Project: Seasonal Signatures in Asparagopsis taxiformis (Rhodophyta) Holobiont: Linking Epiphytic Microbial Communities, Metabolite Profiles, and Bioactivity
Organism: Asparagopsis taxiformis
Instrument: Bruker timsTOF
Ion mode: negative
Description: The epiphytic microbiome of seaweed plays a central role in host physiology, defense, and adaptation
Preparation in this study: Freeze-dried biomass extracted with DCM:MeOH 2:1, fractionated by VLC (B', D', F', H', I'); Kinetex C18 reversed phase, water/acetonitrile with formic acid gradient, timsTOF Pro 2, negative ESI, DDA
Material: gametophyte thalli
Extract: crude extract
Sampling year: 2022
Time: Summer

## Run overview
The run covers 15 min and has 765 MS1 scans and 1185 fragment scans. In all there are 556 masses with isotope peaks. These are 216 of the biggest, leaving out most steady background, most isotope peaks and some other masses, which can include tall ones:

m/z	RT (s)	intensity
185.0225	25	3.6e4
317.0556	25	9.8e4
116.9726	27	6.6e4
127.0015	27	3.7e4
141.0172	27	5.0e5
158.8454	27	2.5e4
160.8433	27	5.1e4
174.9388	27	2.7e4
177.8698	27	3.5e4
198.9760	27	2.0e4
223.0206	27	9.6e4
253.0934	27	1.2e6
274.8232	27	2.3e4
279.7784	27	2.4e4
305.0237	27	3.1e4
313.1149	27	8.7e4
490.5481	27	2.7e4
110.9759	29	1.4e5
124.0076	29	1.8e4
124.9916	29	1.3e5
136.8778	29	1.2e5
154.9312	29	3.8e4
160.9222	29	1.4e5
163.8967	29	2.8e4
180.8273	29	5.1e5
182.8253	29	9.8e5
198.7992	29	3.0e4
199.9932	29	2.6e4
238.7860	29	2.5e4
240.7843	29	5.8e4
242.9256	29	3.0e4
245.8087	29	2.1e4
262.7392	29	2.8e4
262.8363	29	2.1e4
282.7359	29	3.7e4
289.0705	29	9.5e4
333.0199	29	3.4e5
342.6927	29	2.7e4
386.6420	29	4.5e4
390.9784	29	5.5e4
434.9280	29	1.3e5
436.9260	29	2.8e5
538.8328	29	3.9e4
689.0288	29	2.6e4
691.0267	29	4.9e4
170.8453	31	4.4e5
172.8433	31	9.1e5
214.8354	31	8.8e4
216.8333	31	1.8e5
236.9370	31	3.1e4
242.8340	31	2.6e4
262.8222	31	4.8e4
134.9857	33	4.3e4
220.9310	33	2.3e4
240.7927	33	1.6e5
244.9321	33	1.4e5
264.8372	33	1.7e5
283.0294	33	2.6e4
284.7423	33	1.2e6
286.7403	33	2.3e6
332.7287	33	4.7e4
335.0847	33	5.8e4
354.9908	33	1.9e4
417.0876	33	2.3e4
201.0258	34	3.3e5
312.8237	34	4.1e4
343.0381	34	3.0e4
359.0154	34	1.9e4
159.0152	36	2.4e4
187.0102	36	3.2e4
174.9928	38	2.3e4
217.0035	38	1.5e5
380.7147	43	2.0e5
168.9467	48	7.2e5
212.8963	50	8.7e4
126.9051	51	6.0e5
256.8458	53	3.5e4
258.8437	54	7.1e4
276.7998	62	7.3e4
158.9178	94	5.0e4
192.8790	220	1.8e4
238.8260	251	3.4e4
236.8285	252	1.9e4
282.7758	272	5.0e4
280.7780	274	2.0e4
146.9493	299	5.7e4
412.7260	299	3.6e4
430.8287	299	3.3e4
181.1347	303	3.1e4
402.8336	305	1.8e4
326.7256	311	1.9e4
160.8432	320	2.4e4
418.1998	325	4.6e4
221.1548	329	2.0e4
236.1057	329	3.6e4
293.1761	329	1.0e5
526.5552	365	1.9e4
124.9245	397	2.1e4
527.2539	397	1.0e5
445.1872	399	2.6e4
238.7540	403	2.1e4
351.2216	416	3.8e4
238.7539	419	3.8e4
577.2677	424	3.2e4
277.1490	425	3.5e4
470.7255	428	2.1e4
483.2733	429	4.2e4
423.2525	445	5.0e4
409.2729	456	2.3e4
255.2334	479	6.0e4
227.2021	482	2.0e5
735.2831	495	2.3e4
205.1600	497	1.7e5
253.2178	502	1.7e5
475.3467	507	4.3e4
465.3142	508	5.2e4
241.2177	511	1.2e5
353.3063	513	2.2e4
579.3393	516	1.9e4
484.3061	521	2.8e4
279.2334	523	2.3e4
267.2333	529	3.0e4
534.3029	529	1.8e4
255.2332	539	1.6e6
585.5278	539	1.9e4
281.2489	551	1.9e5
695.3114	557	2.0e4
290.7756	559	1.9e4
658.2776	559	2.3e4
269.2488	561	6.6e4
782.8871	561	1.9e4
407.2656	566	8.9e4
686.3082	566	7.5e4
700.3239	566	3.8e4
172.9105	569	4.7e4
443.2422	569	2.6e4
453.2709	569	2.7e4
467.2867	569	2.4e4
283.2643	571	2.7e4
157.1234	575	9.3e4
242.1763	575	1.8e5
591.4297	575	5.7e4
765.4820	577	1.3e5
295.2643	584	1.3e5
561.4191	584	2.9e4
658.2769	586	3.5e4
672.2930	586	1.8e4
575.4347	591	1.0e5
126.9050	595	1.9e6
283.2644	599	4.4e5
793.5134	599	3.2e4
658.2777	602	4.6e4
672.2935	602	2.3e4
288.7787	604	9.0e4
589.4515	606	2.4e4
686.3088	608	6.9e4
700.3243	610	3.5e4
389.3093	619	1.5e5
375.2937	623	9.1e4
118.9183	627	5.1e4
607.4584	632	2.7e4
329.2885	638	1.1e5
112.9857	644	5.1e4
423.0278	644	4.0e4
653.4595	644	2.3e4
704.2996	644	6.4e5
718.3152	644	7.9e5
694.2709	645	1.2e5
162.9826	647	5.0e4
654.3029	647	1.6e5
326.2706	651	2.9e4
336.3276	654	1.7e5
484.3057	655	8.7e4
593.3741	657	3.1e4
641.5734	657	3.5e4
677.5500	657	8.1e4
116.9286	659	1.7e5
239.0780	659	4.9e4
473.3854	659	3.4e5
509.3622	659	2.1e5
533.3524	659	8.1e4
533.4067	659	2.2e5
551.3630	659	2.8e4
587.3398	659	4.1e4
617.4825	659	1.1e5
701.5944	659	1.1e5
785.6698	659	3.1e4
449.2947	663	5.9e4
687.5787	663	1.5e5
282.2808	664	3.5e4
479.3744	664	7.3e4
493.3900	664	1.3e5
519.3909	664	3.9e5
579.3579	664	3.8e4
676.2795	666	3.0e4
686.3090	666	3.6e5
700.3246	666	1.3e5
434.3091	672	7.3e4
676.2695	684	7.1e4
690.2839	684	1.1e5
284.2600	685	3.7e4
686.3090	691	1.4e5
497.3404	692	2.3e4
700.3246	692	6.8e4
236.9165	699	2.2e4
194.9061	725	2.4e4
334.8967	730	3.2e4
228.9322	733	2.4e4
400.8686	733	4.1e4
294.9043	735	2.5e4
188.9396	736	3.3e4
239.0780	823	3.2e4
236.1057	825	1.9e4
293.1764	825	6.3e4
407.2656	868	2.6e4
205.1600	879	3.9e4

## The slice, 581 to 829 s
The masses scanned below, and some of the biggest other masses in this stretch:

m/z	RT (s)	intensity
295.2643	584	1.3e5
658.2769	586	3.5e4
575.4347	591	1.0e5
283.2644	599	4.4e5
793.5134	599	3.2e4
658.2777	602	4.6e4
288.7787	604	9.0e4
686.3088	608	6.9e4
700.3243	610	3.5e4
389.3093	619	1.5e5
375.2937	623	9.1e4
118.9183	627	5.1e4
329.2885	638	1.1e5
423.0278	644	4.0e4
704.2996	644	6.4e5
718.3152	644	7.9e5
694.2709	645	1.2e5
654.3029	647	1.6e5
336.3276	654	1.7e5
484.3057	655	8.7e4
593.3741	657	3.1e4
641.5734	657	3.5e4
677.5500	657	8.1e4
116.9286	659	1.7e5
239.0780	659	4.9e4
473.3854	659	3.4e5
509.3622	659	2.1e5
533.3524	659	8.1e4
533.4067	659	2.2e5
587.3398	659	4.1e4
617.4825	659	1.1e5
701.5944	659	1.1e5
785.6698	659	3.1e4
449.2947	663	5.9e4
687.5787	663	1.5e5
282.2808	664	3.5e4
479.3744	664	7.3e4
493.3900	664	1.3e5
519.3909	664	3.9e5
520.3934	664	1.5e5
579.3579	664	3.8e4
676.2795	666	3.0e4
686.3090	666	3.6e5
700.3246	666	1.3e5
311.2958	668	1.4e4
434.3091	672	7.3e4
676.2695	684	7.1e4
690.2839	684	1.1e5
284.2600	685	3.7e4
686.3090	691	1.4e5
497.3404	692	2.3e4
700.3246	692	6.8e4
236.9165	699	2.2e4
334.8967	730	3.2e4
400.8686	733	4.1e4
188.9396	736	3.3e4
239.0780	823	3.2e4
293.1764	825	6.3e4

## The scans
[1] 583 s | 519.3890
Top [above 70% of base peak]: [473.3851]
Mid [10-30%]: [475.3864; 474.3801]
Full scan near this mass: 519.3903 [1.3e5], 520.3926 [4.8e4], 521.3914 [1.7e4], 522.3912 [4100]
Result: Ion formula probably C28H55O8-.
Annotated peaks:
473.3851: C27H53O6-

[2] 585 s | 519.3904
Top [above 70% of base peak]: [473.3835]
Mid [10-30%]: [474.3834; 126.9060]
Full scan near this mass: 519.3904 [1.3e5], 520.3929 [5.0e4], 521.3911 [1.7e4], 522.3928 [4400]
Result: Ion formula probably C28H55O8-.
Annotated peaks:
473.3835: C27H53O6-

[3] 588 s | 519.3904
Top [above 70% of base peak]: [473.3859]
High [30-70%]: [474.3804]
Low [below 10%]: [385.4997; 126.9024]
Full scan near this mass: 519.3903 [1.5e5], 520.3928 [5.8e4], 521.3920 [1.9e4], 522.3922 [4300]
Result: Ion formula probably C28H55O8-.
Annotated peaks:
473.3859: C27H53O6-

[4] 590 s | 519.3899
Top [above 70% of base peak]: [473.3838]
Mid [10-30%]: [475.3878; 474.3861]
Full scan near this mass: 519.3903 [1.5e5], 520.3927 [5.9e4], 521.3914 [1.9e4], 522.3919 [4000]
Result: Ion formula probably C28H55O8-.
Annotated peaks:
473.3838: C27H53O6-

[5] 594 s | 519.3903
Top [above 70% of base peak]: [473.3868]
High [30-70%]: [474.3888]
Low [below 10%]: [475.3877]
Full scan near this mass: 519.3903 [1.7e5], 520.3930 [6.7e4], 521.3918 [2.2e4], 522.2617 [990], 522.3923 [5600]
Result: Ion formula probably C28H55O8-.
Annotated peaks:
473.3868: C27H53O6-

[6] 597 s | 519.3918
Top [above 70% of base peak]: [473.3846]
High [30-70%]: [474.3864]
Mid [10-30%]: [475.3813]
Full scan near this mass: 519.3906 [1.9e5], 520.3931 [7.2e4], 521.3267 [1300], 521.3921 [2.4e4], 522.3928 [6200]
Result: The ion is C28H55O8-. A better scan would help confirm this.
Annotated peaks:
473.3846: C27H53O6-

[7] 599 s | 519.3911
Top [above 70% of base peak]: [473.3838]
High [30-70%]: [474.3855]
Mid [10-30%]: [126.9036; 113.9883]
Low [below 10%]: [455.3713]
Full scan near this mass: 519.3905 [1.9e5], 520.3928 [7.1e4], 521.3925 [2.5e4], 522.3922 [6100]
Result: The ion is C28H55O8-.
Annotated peaks:
473.3838: C27H53O6-

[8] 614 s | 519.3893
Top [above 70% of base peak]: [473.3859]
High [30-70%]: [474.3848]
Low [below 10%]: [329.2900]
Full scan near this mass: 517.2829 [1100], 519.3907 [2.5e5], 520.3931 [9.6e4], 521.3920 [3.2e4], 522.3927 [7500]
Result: The ion is C28H55O8-. A better scan would help confirm this.
Annotated peaks:
473.3859: C27H53O6-

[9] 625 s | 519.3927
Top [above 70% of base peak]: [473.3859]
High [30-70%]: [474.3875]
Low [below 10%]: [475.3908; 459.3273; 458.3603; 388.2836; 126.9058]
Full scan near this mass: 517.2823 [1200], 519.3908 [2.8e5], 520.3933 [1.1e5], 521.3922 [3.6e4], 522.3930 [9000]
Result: The ion is C28H55O8-. A better scan would help confirm this.
Annotated peaks:
473.3859: C27H53O6-

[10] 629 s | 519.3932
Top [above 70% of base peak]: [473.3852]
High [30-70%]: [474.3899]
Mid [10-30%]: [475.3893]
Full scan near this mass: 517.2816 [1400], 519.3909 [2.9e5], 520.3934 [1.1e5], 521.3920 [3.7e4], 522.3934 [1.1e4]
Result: The ion is C28H55O8-. A better scan would help confirm this.
Annotated peaks:
473.3852: C27H53O6-

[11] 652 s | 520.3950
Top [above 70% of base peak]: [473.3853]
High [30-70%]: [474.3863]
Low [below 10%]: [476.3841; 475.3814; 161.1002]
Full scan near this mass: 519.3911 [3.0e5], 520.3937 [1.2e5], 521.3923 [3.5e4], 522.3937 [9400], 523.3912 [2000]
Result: Ion formula probably C28H55O8-. The selected precursor is its M+1 isotope peak.

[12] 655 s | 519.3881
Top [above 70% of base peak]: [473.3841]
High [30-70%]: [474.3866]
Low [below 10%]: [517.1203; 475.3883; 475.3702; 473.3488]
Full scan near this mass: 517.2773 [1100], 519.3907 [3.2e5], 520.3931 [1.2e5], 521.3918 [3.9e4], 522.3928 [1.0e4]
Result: Ion formula probably C28H55O8-. A better scan would help confirm this.
Annotated peaks:
473.3841: C27H53O6-

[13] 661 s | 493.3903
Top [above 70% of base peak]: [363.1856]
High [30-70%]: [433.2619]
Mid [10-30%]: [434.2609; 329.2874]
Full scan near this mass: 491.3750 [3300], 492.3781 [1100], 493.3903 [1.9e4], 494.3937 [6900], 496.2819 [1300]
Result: Ion formula probably C30H53O5-. Another ion of the same compound would help confirm this. Much of the strong signal is not assigned to this ion.

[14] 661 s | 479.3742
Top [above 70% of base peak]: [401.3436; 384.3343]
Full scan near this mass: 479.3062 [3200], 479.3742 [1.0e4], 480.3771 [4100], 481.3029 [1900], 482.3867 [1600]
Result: Ion formula probably C29H51O5-. A better scan would help confirm this. Much of the strong signal is not assigned to this ion.

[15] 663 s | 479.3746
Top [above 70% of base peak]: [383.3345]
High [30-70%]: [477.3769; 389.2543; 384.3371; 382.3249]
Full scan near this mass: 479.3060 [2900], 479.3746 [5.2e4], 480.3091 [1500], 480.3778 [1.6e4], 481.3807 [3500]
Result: Ion formula probably C29H51O5-. A better scan would help confirm this.

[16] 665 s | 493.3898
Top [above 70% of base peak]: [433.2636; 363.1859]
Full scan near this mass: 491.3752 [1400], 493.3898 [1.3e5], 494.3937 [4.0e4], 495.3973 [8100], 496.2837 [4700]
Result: Ion formula probably C30H53O5-. Another ion of the same compound would help confirm this. Much of the strong signal is not assigned to this ion.

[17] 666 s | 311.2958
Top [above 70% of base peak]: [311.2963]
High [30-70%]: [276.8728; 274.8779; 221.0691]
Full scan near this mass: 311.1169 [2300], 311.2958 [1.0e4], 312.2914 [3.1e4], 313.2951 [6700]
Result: The ion is C20H39O2-. Much of the strong signal is not assigned to this ion.

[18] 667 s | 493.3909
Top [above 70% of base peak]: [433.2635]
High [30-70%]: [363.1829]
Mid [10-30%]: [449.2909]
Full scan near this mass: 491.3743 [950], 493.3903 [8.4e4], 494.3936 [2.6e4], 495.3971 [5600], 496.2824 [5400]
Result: Ion formula probably C30H53O5-. Another ion of the same compound would help confirm this. Much of the strong signal is not assigned to this ion.

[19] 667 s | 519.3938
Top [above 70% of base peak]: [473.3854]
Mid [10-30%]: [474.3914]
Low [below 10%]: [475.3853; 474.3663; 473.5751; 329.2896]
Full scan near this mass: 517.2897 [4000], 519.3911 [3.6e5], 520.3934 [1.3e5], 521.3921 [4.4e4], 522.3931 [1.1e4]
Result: Ion formula probably C28H55O8-.
Annotated peaks:
473.3854: C27H53O6-

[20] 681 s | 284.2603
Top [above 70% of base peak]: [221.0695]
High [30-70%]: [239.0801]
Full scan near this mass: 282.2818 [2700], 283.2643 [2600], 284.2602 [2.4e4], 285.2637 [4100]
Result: Ion formula probably C17H34NO2-. A better scan would help confirm this. Much of the strong signal is not assigned to this ion.

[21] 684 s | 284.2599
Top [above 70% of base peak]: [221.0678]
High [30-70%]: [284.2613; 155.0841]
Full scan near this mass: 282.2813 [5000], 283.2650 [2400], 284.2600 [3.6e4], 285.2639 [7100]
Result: Ion formula probably C17H34NO2-. A better scan would help confirm this. Much of the strong signal is not assigned to this ion.

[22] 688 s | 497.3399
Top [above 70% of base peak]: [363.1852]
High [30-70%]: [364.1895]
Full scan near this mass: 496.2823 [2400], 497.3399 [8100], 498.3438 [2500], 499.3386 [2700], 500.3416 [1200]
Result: Ion formula probably C29H50ClO4-. Another ion of the same compound would help confirm this. Much of the strong signal is not assigned to this ion.

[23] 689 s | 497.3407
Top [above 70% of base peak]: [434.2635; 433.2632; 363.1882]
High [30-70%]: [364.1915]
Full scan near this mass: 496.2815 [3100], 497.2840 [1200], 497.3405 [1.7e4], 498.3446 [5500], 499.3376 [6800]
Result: Ion formula probably C29H50ClO4-. Another ion of the same compound would help confirm this. Much of the strong signal is not assigned to this ion.

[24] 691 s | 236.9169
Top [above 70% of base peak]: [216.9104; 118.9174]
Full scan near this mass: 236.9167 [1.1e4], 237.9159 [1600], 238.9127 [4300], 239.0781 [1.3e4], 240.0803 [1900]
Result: Likely inorganic or metal-containing ion. A better scan would help confirm this.

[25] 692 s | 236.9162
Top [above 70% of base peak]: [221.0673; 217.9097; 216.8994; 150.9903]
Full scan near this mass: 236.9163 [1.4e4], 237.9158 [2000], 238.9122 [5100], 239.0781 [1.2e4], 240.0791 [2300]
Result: Likely inorganic or metal-containing ion. A better scan would help confirm this.

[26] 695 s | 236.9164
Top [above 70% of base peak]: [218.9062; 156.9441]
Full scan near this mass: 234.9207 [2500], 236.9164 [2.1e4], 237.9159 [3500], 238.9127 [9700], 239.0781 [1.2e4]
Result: Likely inorganic or metal-containing ion. A better scan would help confirm this.

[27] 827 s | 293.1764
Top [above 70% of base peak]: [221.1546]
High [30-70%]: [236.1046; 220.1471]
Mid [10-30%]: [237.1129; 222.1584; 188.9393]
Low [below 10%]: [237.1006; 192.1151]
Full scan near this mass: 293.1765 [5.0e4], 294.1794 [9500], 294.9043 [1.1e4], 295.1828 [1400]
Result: The ion is C17H25O4-.
Annotated peaks:
237.1129: C13H17O4-
236.1046: C13H16O4-•
221.1546: C14H21O2-
220.1471: C14H20O2-•

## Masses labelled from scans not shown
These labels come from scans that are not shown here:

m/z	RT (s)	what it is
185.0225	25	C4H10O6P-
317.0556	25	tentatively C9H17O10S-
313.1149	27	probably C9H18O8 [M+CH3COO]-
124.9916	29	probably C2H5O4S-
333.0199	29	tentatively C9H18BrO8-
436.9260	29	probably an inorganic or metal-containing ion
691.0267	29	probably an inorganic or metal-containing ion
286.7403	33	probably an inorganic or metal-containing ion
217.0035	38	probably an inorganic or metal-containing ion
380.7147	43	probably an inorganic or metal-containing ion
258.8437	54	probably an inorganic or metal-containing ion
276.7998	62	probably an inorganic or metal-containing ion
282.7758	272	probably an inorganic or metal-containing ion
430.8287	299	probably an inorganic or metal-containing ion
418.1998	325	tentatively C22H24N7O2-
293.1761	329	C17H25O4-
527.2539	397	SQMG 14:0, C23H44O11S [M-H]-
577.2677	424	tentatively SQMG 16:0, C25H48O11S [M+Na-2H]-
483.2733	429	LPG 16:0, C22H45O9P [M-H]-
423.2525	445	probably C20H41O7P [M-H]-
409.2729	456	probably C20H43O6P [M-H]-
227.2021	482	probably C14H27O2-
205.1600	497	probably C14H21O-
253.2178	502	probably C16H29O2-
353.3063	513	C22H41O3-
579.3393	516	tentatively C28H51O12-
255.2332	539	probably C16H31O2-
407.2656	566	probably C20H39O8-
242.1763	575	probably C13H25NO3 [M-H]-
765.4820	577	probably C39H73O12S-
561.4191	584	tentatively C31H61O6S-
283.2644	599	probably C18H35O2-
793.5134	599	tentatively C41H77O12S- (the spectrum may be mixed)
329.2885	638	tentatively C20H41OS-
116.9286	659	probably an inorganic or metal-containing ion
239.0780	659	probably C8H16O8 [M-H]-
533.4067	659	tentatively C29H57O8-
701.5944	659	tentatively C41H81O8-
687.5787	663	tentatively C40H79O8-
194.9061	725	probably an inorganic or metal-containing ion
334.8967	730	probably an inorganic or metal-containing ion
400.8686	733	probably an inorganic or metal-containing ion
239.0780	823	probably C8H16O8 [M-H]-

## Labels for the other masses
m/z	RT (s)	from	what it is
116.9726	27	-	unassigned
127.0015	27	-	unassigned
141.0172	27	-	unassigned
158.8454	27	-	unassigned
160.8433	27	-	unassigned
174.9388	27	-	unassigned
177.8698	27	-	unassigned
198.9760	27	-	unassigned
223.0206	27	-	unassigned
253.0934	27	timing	probably [M-H]- of the molecule that gives 313.1149 (C9H18O8)
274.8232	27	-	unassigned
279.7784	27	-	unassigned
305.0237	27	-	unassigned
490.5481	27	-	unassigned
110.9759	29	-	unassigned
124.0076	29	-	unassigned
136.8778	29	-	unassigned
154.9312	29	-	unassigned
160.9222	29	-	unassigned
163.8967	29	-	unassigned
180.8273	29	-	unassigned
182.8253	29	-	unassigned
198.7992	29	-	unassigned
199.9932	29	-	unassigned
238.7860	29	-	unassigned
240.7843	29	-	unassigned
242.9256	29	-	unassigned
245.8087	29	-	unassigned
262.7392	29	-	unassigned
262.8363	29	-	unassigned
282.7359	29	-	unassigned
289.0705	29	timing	probably [M+Cl]- of the molecule that gives 313.1149 (C9H18O8)
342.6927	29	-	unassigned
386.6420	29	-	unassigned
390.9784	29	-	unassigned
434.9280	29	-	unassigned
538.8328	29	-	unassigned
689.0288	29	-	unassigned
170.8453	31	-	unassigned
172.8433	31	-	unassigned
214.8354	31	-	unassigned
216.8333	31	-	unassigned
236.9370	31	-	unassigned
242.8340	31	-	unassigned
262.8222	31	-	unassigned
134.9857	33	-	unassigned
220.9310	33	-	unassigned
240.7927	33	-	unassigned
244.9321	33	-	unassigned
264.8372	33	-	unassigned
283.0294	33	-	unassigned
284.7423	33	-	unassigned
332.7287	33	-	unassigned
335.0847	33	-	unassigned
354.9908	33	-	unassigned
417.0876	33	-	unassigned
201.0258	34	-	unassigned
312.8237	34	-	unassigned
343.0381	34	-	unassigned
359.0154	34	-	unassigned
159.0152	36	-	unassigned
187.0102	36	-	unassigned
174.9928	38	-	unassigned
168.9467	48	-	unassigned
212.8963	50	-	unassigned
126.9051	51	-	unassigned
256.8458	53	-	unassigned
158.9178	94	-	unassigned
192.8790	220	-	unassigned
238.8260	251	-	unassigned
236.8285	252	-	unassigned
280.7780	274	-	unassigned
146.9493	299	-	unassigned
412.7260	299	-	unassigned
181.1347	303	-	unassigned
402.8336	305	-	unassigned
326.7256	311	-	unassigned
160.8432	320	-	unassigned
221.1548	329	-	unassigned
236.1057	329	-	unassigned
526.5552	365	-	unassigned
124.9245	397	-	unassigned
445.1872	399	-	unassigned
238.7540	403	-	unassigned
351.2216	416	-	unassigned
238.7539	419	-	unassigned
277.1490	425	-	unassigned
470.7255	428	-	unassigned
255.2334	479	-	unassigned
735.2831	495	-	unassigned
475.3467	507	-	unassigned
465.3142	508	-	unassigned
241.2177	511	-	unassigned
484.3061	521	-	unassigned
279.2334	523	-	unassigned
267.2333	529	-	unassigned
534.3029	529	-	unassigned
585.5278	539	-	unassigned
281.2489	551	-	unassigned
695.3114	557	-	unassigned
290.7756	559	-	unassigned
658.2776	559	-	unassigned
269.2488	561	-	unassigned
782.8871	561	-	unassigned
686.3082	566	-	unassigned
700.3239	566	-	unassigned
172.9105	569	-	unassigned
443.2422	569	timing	probably [M+Cl]- of the molecule that gives 407.2656 (C20H40O8)
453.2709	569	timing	probably [M+HCOO]- of the molecule that gives 407.2656 (C20H40O8)
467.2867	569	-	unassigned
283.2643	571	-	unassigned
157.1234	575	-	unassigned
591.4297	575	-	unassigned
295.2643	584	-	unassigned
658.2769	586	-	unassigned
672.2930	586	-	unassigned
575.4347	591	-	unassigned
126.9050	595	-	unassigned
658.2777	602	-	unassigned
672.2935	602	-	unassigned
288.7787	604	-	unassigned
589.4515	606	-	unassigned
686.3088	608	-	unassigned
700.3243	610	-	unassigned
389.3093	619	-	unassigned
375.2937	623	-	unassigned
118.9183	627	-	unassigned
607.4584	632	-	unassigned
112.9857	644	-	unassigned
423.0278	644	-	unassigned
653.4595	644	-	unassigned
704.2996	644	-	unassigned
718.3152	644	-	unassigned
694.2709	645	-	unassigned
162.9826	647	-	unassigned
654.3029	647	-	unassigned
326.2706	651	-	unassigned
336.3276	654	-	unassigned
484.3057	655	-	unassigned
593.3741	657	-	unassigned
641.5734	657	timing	probably [M-H]- of the molecule that gives 687.5787 (tentatively C39H78O6)
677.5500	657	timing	probably [M+Cl]- of the molecule that gives 687.5787 (tentatively C39H78O6)
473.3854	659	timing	probably [M-H]- of the molecule that gives 519.3909 (tentatively C27H54O6)
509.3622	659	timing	probably [M+Cl]- of the molecule that gives 519.3909 (tentatively C27H54O6)
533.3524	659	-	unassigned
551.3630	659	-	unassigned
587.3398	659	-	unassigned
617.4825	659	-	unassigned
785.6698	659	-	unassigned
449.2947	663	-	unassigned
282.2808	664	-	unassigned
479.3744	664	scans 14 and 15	tentatively C29H51O5- (the spectrum may be mixed)
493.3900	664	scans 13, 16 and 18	tentatively C30H53O5- (the spectrum may be mixed)
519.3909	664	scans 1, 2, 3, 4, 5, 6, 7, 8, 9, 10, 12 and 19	tentatively C28H55O8-, which with 473.3854 and 509.3622 fits [M+HCOO]- of C27H54O6
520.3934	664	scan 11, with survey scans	probably an isotope peak of 519.3909
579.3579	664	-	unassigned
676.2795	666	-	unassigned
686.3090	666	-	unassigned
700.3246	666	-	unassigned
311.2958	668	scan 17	probably C20H39O2- (the spectrum may be mixed)
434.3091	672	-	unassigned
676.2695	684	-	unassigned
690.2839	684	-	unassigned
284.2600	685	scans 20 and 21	tentatively C17H34NO2- (the spectrum may be mixed)
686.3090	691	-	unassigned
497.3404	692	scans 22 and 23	tentatively C29H50ClO4- (the spectrum may be mixed)
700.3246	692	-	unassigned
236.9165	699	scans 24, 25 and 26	probably an inorganic or metal-containing ion
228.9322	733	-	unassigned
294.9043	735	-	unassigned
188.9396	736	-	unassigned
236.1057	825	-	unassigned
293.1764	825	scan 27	C17H25O4-
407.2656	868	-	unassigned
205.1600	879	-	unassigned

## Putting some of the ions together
- At 27 s, 3 masses probably come from one molecule, C9H18O8: 313.1149 [M+CH3COO]-, 253.0934 [M-H]- and 289.0705 [M+Cl]-.
- At 566 s, 3 masses probably come from one molecule, C20H40O8: 407.2656 [M-H]-, 453.2709 [M+HCOO]- and 443.2422 [M+Cl]-.
- At 663 s, 3 masses probably come from one molecule, C39H78O6: 687.5787 [M+HCOO]-, 641.5734 [M-H]- and 677.5500 [M+Cl]-.
- At 664 s, 3 masses probably come from one molecule, C27H54O6: 519.3909 [M+HCOO]-, 473.3854 [M-H]- and 509.3622 [M+Cl]-.